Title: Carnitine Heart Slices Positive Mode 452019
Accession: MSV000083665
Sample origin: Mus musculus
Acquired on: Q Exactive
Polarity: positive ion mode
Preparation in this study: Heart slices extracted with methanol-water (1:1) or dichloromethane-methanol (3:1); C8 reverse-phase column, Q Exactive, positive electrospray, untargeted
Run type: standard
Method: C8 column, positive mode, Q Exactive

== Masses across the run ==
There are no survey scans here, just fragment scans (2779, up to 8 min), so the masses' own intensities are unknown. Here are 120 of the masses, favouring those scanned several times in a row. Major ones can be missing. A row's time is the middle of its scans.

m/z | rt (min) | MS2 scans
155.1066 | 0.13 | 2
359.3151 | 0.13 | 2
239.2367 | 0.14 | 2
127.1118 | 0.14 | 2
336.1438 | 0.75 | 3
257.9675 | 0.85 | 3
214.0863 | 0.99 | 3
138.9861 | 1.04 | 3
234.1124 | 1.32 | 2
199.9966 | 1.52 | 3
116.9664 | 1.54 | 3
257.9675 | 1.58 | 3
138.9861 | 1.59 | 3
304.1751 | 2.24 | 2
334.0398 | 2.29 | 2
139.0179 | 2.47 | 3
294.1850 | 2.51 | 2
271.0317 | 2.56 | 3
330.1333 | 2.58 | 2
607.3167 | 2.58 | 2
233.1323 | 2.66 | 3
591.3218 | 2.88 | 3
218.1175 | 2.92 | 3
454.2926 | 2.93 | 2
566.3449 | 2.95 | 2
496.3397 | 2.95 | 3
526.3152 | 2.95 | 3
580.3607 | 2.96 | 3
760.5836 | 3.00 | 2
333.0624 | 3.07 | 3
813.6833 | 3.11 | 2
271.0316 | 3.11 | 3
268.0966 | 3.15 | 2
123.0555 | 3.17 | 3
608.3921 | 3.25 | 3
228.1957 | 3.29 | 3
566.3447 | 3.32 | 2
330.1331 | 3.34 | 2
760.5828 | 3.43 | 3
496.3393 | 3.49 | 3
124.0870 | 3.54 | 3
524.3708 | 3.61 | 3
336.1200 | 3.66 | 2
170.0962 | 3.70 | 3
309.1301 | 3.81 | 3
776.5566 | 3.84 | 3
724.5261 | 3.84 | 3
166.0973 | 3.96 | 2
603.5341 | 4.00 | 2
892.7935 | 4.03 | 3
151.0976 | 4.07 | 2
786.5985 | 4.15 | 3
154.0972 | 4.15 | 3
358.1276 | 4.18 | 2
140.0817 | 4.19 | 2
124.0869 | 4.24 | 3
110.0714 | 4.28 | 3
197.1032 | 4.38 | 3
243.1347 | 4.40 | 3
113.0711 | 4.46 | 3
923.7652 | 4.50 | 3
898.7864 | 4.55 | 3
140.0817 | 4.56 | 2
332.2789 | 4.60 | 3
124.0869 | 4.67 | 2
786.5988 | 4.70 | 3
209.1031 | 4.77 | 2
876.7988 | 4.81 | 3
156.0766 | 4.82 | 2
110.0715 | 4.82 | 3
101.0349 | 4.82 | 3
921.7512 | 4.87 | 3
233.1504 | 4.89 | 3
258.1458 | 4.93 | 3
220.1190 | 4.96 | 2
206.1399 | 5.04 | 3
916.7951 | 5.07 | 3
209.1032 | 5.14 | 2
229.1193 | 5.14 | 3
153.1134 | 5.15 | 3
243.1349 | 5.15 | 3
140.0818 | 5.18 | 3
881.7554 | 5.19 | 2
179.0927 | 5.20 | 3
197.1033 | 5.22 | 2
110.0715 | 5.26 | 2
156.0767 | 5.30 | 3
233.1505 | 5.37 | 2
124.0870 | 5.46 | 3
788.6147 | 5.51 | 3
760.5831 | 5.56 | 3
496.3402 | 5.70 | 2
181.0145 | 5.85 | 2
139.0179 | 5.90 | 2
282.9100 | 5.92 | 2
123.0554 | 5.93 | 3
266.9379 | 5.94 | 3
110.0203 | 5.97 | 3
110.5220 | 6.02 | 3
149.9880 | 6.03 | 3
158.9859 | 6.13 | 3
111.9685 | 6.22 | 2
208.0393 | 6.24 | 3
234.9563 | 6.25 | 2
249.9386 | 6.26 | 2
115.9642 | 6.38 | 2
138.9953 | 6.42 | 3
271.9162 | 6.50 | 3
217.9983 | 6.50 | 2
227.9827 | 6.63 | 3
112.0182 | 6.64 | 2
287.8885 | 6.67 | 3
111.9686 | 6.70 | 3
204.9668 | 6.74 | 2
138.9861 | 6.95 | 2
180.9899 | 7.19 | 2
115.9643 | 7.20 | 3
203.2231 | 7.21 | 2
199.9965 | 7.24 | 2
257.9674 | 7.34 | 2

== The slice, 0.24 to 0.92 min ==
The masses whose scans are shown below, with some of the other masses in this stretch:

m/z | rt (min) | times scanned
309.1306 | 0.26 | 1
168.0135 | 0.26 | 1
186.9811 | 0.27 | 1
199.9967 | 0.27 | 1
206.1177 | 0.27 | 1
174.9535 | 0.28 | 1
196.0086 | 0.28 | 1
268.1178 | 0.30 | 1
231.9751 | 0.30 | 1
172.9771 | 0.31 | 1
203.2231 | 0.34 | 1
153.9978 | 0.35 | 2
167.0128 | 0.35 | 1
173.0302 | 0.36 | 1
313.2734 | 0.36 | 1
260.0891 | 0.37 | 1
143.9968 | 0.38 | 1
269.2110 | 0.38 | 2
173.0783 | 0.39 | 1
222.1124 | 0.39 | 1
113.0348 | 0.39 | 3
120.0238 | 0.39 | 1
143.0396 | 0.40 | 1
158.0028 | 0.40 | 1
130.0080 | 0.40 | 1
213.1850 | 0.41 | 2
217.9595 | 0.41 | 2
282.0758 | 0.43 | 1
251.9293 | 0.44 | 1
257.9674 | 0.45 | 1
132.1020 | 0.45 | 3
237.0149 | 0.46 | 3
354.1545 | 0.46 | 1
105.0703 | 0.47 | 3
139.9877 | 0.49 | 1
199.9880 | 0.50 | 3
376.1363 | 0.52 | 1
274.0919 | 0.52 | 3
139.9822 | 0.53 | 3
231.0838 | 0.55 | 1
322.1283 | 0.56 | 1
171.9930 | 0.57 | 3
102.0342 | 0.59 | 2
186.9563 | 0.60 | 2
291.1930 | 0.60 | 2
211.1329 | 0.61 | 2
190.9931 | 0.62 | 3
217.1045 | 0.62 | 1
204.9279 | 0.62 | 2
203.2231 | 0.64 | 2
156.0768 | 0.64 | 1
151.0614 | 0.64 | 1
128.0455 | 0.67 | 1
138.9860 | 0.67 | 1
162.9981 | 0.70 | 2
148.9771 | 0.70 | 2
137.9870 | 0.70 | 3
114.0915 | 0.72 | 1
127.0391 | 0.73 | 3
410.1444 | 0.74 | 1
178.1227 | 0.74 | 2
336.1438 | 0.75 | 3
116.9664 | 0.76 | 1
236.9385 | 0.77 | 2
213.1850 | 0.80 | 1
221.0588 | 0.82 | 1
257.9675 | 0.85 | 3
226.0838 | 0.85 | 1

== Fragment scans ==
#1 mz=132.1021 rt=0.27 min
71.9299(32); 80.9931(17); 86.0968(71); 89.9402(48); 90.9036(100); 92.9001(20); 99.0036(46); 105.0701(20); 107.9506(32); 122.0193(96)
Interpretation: Ion C6H14NO2+, likely [M+H]+ of C6H13NO2; structure open. Much of the strong signal is not assigned to this ion.

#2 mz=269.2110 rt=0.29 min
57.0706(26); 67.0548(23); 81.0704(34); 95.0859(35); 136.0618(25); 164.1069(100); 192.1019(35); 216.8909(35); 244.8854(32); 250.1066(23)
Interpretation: Ion formula probably C16H29O3+.

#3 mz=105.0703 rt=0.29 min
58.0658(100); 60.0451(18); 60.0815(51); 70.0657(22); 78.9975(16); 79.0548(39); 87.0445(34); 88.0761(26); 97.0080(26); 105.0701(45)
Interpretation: Low-mass fragments fit 79.0548 C6H7+.

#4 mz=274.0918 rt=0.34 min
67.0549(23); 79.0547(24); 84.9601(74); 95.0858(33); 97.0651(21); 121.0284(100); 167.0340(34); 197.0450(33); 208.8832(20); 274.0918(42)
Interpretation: Tentatively 5-N-Acetyl-2-deoxy-2,3-didehydro-neuraminic acid, CC(=O)NC1C(O)C=C(C(=O)O)OC1C(O)C(O)CO or a related isomer (C11H17NO8, [M+H-H2O]+). Confidence 0.51.
Peak assignments: 67.0549 C5H7+; 79.0547 C6H7+; 95.0858 C7H11+; 97.0651 C6H9O+; 121.0284 C7H5O2+; 167.0340 C8H7O4+; 197.0450 C9H9O5+ loss of C2H7NO2; 274.0918 C11H16NO7+ precursor
Structure candidates, most likely first: 5-N-Acetyl-2-deoxy-2,3-didehydro-neuraminic acid, CC(=O)NC1C(O)C=C(C(=O)O)OC1C(O)C(O)CO as [M+H-H2O]+: 0.23; N-acetylneuraminate, CC(=O)NC1C(O)CC(O)(C(=O)O)OC1C(O)C(O)CO as [M+H-2H2O]+: 0.23; CC(=O)NC1C2CC(O)(OC1C(O)C(O)CO)C(=O)O2 as [M+H-H2O]+: 0.07; not listed: 0.47

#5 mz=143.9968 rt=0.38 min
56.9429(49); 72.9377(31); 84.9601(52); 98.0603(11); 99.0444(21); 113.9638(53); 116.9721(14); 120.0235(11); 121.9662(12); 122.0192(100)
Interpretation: Likely inorganic or metal-containing ion. A better scan would help confirm this. Confidence 0.78.

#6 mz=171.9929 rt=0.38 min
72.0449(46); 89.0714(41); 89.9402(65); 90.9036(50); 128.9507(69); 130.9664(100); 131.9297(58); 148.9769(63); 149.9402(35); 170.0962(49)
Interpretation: Likely inorganic or metal-containing ion. A better scan would help confirm this. Confidence 0.78.

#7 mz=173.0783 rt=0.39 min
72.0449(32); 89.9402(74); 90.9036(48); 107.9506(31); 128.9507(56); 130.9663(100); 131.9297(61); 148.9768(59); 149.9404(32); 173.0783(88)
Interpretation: Ion formula probably C6H14NaO4+. The call may need more than this one scan. Much of the strong signal is not assigned to this ion.

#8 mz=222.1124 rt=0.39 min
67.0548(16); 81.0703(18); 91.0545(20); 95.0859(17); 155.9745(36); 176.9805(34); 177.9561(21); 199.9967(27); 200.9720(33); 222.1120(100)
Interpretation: Ion formula probably C12H16NO3+. The call may need more than this one scan. Confidence 0.64.
Peak assignments: 67.0548 C5H7+; 81.0703 C6H9+; 91.0545 C7H7+; 95.0859 C7H11+; 222.1120 C12H16NO3+ precursor

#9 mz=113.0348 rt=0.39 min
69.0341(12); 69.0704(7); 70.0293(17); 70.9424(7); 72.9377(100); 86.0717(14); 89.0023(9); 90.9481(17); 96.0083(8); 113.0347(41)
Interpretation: Ion formula probably C4H5N2O2+. A better scan would help confirm this. Much of the strong signal is not assigned to this ion.

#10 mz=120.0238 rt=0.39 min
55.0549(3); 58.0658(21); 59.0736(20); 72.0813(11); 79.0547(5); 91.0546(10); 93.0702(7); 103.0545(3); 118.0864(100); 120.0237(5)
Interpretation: Unknown.

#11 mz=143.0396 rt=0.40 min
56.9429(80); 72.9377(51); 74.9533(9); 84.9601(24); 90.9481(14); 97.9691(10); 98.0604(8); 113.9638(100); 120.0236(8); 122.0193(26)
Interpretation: Low-mass fragments fit 98.0604 C5H8NO+.

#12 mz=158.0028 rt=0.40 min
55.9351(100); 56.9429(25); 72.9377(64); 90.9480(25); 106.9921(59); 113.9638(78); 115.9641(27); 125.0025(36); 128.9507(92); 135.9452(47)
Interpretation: Likely inorganic or metal-containing ion. Confidence 0.80.

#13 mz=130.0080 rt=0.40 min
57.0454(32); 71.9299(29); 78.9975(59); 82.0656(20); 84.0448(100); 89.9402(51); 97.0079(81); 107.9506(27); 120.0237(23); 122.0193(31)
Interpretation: Not annotated.

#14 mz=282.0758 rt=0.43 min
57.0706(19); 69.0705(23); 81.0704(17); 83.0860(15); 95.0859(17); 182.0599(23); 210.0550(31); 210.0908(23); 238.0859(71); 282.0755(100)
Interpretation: Ion formula probably C16H12NO4+.

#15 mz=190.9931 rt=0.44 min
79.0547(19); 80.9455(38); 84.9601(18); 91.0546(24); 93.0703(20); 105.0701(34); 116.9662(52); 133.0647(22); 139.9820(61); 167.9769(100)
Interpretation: Likely inorganic or metal-containing ion. A better scan would help confirm this. Confidence 0.78.

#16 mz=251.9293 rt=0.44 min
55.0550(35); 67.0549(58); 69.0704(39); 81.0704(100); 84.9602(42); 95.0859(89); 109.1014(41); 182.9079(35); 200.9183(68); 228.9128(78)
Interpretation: Unassigned.

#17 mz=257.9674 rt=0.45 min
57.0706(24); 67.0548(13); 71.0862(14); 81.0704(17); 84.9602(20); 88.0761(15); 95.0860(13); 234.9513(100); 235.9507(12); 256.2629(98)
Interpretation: Low-mass fragments fit 57.0706 C4H9+.

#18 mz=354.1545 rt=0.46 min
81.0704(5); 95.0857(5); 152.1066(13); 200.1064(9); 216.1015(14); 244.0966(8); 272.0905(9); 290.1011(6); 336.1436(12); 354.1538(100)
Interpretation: Ion formula probably C17H24NO7+. Confidence 0.57.
Peak assignments: 81.0704 C6H9+; 95.0857 C7H11+; 152.1066 C9H14NO+; 216.1015 C13H14NO2+; 244.0966 C14H14NO3+; 272.0905 C12H16O7+•; 336.1436 C17H22NO6+ loss of H2O; 354.1538 C17H24NO7+ precursor

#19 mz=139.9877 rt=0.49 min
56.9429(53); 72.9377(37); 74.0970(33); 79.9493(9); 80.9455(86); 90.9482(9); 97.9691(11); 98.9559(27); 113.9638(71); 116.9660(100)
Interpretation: Likely inorganic or metal-containing ion. Confidence 0.80.

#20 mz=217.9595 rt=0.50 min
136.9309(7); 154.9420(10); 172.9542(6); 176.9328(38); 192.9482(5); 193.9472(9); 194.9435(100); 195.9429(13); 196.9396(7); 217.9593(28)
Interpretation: Likely inorganic or metal-containing ion. Confidence 0.80.

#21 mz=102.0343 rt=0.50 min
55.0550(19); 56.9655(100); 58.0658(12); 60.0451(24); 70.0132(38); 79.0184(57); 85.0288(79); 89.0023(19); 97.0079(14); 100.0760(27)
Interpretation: Unknown.

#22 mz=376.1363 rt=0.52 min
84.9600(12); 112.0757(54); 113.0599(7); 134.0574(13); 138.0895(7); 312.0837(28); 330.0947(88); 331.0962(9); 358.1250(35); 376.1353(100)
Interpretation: Precursor loses C2H6O to 330.0947. Low-mass fragments fit 113.0599 C6H9O2+, 112.0757 C6H10NO+.

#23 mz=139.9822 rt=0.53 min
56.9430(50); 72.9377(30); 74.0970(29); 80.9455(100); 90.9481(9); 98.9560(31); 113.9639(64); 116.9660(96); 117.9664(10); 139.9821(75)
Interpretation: Likely inorganic or metal-containing ion. Confidence 0.80.

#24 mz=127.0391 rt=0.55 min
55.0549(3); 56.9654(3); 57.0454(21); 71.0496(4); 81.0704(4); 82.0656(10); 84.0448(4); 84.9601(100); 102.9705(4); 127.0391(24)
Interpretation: Ion formula probably C6H7O3+. Another ion of the same compound would help confirm this. Much of the strong signal is not assigned to this ion.

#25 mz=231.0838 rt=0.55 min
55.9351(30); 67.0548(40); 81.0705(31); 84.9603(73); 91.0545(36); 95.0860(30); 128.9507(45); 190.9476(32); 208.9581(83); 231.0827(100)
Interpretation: Low-mass fragments fit 91.0545 C7H7+, 81.0705 C6H9+, 67.0548 C5H7+. Possible markers: 91.0545 (benzyl or tropylium).

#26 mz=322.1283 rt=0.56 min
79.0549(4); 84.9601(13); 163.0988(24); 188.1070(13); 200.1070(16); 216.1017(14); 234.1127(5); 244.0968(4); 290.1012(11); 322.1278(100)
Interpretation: Ion formula probably C16H20NO6+. Confidence 0.53.
Peak assignments: 79.0549 C6H7+; 163.0988 C10H13NO+•; 188.1070 C12H14NO+; 200.1070 C13H14NO+; 216.1017 C13H14NO2+; 234.1127 C13H16NO3+ loss of C3H4O3; 244.0968 C14H14NO3+ loss of C2H6O3; 322.1278 C16H20NO6+ precursor

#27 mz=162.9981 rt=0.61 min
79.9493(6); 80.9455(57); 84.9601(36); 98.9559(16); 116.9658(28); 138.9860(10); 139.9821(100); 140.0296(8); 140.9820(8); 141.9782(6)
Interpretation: Likely inorganic or metal-containing ion. Confidence 0.80.

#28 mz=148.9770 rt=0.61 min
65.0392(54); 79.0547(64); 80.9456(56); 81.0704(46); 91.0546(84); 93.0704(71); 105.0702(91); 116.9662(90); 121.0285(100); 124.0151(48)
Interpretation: No annotation.

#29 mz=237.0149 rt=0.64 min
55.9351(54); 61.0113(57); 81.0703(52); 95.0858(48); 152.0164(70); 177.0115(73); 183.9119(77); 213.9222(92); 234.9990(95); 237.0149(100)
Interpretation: Ion C10H9N2OS2+, likely [M+H]+ of C10H8N2OS2; structure open.

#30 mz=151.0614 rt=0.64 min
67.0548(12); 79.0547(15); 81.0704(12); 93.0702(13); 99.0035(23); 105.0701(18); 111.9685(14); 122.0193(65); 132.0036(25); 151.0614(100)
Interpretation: Ion formula probably C5H12NO2S+. The selected precursor is its M+1 isotope peak.

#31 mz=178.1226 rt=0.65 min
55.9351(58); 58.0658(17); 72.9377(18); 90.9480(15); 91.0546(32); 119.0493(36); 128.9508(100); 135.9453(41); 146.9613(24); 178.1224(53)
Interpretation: Ion formula C11H16NO+; adduct and structure open. A better scan would help confirm this. Much of the strong signal is not assigned to this ion.

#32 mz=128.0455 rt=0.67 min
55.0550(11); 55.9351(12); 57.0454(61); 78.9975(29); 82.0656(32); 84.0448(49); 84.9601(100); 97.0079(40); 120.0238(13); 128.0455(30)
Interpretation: Ion formula probably C4H6N3O2+. The call may need more than this one scan. Much of the strong signal is not assigned to this ion.

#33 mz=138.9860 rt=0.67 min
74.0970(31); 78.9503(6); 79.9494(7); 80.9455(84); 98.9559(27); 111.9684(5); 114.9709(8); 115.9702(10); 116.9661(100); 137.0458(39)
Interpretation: Likely inorganic or metal-containing ion. Confidence 0.80.

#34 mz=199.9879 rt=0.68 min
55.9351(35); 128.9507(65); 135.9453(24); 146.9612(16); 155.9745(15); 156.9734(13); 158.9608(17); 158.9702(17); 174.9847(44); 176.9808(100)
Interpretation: Likely inorganic or metal-containing ion. Confidence 0.80.

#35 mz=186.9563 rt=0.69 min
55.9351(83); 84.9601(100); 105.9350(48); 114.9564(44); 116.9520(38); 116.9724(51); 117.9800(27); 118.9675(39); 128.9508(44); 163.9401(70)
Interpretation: Likely inorganic or metal-containing ion. Confidence 0.80.

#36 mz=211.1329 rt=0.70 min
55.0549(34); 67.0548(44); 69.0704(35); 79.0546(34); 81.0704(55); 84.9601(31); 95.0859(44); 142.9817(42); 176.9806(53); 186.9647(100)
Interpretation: Ion formula probably C12H19O3+. Confidence 0.72.
Peak assignments: 55.0549 C4H7+; 67.0548 C5H7+; 69.0704 C5H9+; 79.0546 C6H7+; 81.0704 C6H9+; 95.0859 C7H11+

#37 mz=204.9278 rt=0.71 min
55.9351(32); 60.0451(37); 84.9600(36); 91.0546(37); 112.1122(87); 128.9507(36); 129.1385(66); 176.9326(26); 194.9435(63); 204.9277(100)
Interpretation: Precursor loses CO to 176.9326.

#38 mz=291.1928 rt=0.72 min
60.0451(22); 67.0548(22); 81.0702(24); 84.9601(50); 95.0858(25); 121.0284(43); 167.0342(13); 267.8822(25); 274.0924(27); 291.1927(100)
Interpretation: Ion formula C16H28NaO3+; adduct and structure open. Another ion of the same compound would help confirm this.

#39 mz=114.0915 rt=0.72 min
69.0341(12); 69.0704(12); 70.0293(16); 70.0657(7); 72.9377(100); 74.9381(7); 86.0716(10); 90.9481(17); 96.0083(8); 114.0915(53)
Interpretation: Ion C6H12NO+, likely [M+H]+ of C6H11NO; structure open.

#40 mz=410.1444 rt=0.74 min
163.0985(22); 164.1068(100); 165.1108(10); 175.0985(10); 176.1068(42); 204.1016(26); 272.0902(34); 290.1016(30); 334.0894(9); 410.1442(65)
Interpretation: Not annotated.

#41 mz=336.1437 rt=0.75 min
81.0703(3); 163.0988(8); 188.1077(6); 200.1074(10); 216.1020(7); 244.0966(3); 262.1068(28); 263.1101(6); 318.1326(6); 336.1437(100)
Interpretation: Ion formula probably C17H22NO6+.

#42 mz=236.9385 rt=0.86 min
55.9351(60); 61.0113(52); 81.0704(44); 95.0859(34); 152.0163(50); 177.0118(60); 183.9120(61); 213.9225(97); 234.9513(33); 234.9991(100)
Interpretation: Likely inorganic or metal-containing ion. A better scan would help confirm this. Confidence 0.78.

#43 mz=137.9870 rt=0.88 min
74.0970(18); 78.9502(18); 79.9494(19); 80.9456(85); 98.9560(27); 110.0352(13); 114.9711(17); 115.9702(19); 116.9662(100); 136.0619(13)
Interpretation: Unassigned.

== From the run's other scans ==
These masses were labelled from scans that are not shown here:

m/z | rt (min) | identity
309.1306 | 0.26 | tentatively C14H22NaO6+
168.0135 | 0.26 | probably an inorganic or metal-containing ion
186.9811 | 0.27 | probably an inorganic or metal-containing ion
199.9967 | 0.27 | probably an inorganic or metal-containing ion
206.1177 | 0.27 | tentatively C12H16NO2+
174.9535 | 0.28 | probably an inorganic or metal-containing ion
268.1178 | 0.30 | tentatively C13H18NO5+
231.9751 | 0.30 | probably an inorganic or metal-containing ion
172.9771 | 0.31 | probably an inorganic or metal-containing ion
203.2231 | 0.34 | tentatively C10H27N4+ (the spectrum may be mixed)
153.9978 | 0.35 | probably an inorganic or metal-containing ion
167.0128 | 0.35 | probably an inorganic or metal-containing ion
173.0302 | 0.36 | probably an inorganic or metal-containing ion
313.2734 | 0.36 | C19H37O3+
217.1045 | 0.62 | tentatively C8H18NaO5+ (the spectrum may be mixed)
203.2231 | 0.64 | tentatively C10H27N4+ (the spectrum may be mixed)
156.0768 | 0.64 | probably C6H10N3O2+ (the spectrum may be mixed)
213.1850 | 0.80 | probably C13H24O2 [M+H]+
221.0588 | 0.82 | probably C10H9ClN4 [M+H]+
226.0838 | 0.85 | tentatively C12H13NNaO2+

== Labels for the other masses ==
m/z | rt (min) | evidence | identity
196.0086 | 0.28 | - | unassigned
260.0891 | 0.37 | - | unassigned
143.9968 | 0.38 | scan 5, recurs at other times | probably an inorganic or metal-containing ion (perhaps background, or a peak's tail)
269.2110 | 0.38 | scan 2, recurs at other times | tentatively C16H29O3+ (perhaps background, or a peak's tail)
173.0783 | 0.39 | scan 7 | tentatively C6H14NaO4+ (the spectrum may be mixed)
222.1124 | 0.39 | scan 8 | tentatively C12H16NO3+
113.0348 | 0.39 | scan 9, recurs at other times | tentatively C4H5N2O2+ (the spectrum may be mixed) (perhaps background, or a peak's tail)
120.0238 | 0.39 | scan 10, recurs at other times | unassigned (perhaps background, or a peak's tail)
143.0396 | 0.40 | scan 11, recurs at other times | unassigned (perhaps background, or a peak's tail)
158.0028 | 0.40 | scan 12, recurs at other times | probably an inorganic or metal-containing ion (perhaps background, or a peak's tail)
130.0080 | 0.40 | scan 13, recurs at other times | unassigned (perhaps background, or a peak's tail)
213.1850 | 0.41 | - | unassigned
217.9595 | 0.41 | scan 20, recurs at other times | probably an inorganic or metal-containing ion (perhaps background, or a peak's tail)
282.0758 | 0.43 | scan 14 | tentatively C16H12NO4+
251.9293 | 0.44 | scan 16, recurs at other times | unassigned (perhaps background, or a peak's tail)
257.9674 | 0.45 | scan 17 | unassigned
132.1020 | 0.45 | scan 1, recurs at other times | probably C6H13NO2 [M+H]+ (the spectrum may be mixed) (perhaps background, or a peak's tail)
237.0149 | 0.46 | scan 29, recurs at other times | probably C10H8N2OS2 [M+H]+ (perhaps background, or a peak's tail)
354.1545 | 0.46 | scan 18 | tentatively C17H24NO7+
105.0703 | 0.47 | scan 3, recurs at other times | unassigned (perhaps background, or a peak's tail)
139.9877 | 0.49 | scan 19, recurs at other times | probably an inorganic or metal-containing ion (perhaps background, or a peak's tail)
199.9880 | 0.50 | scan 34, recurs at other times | probably an inorganic or metal-containing ion (perhaps background, or a peak's tail)
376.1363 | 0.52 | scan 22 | unassigned
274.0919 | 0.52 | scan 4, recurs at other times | tentatively 5-N-Acetyl-2-deoxy-2,3-didehydro-neuraminic acid or an isomer, C11H17NO8 [M+H-H2O]+ (perhaps background, or a peak's tail)
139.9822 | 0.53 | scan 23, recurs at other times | probably an inorganic or metal-containing ion (perhaps background, or a peak's tail)
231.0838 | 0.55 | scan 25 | unassigned
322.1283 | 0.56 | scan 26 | tentatively C16H20NO6+
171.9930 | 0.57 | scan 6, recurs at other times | probably an inorganic or metal-containing ion (perhaps background, or a peak's tail)
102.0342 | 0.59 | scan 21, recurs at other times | unassigned (perhaps background, or a peak's tail)
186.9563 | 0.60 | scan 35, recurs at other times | probably an inorganic or metal-containing ion (perhaps background, or a peak's tail)
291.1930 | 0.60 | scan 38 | probably C16H28NaO3+
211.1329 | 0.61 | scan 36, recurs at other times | tentatively C12H19O3+ (perhaps background, or a peak's tail)
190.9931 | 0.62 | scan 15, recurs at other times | probably an inorganic or metal-containing ion (perhaps background, or a peak's tail)
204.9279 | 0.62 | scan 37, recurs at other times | unassigned (perhaps background, or a peak's tail)
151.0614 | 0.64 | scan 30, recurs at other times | perhaps an isotope peak of C5H12NO2S+ (perhaps background, or a peak's tail)
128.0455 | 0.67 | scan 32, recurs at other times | tentatively C4H6N3O2+ (the spectrum may be mixed) (perhaps background, or a peak's tail)
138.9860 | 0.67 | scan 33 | probably an inorganic or metal-containing ion
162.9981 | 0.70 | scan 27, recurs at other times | probably an inorganic or metal-containing ion (perhaps background, or a peak's tail)
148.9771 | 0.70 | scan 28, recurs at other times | unassigned (perhaps background, or a peak's tail)
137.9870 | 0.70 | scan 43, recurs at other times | unassigned (perhaps background, or a peak's tail)
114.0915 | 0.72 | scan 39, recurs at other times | probably C6H11NO [M+H]+ (perhaps background, or a peak's tail)
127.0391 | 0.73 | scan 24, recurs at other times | tentatively C6H7O3+ (the spectrum may be mixed) (perhaps background, or a peak's tail)
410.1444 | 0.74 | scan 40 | unassigned
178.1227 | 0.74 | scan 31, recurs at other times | probably C11H16NO+ (the spectrum may be mixed) (perhaps background, or a peak's tail)
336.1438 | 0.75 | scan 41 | tentatively C17H22NO6+
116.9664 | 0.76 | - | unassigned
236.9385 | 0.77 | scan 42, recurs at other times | probably an inorganic or metal-containing ion (perhaps background, or a peak's tail)
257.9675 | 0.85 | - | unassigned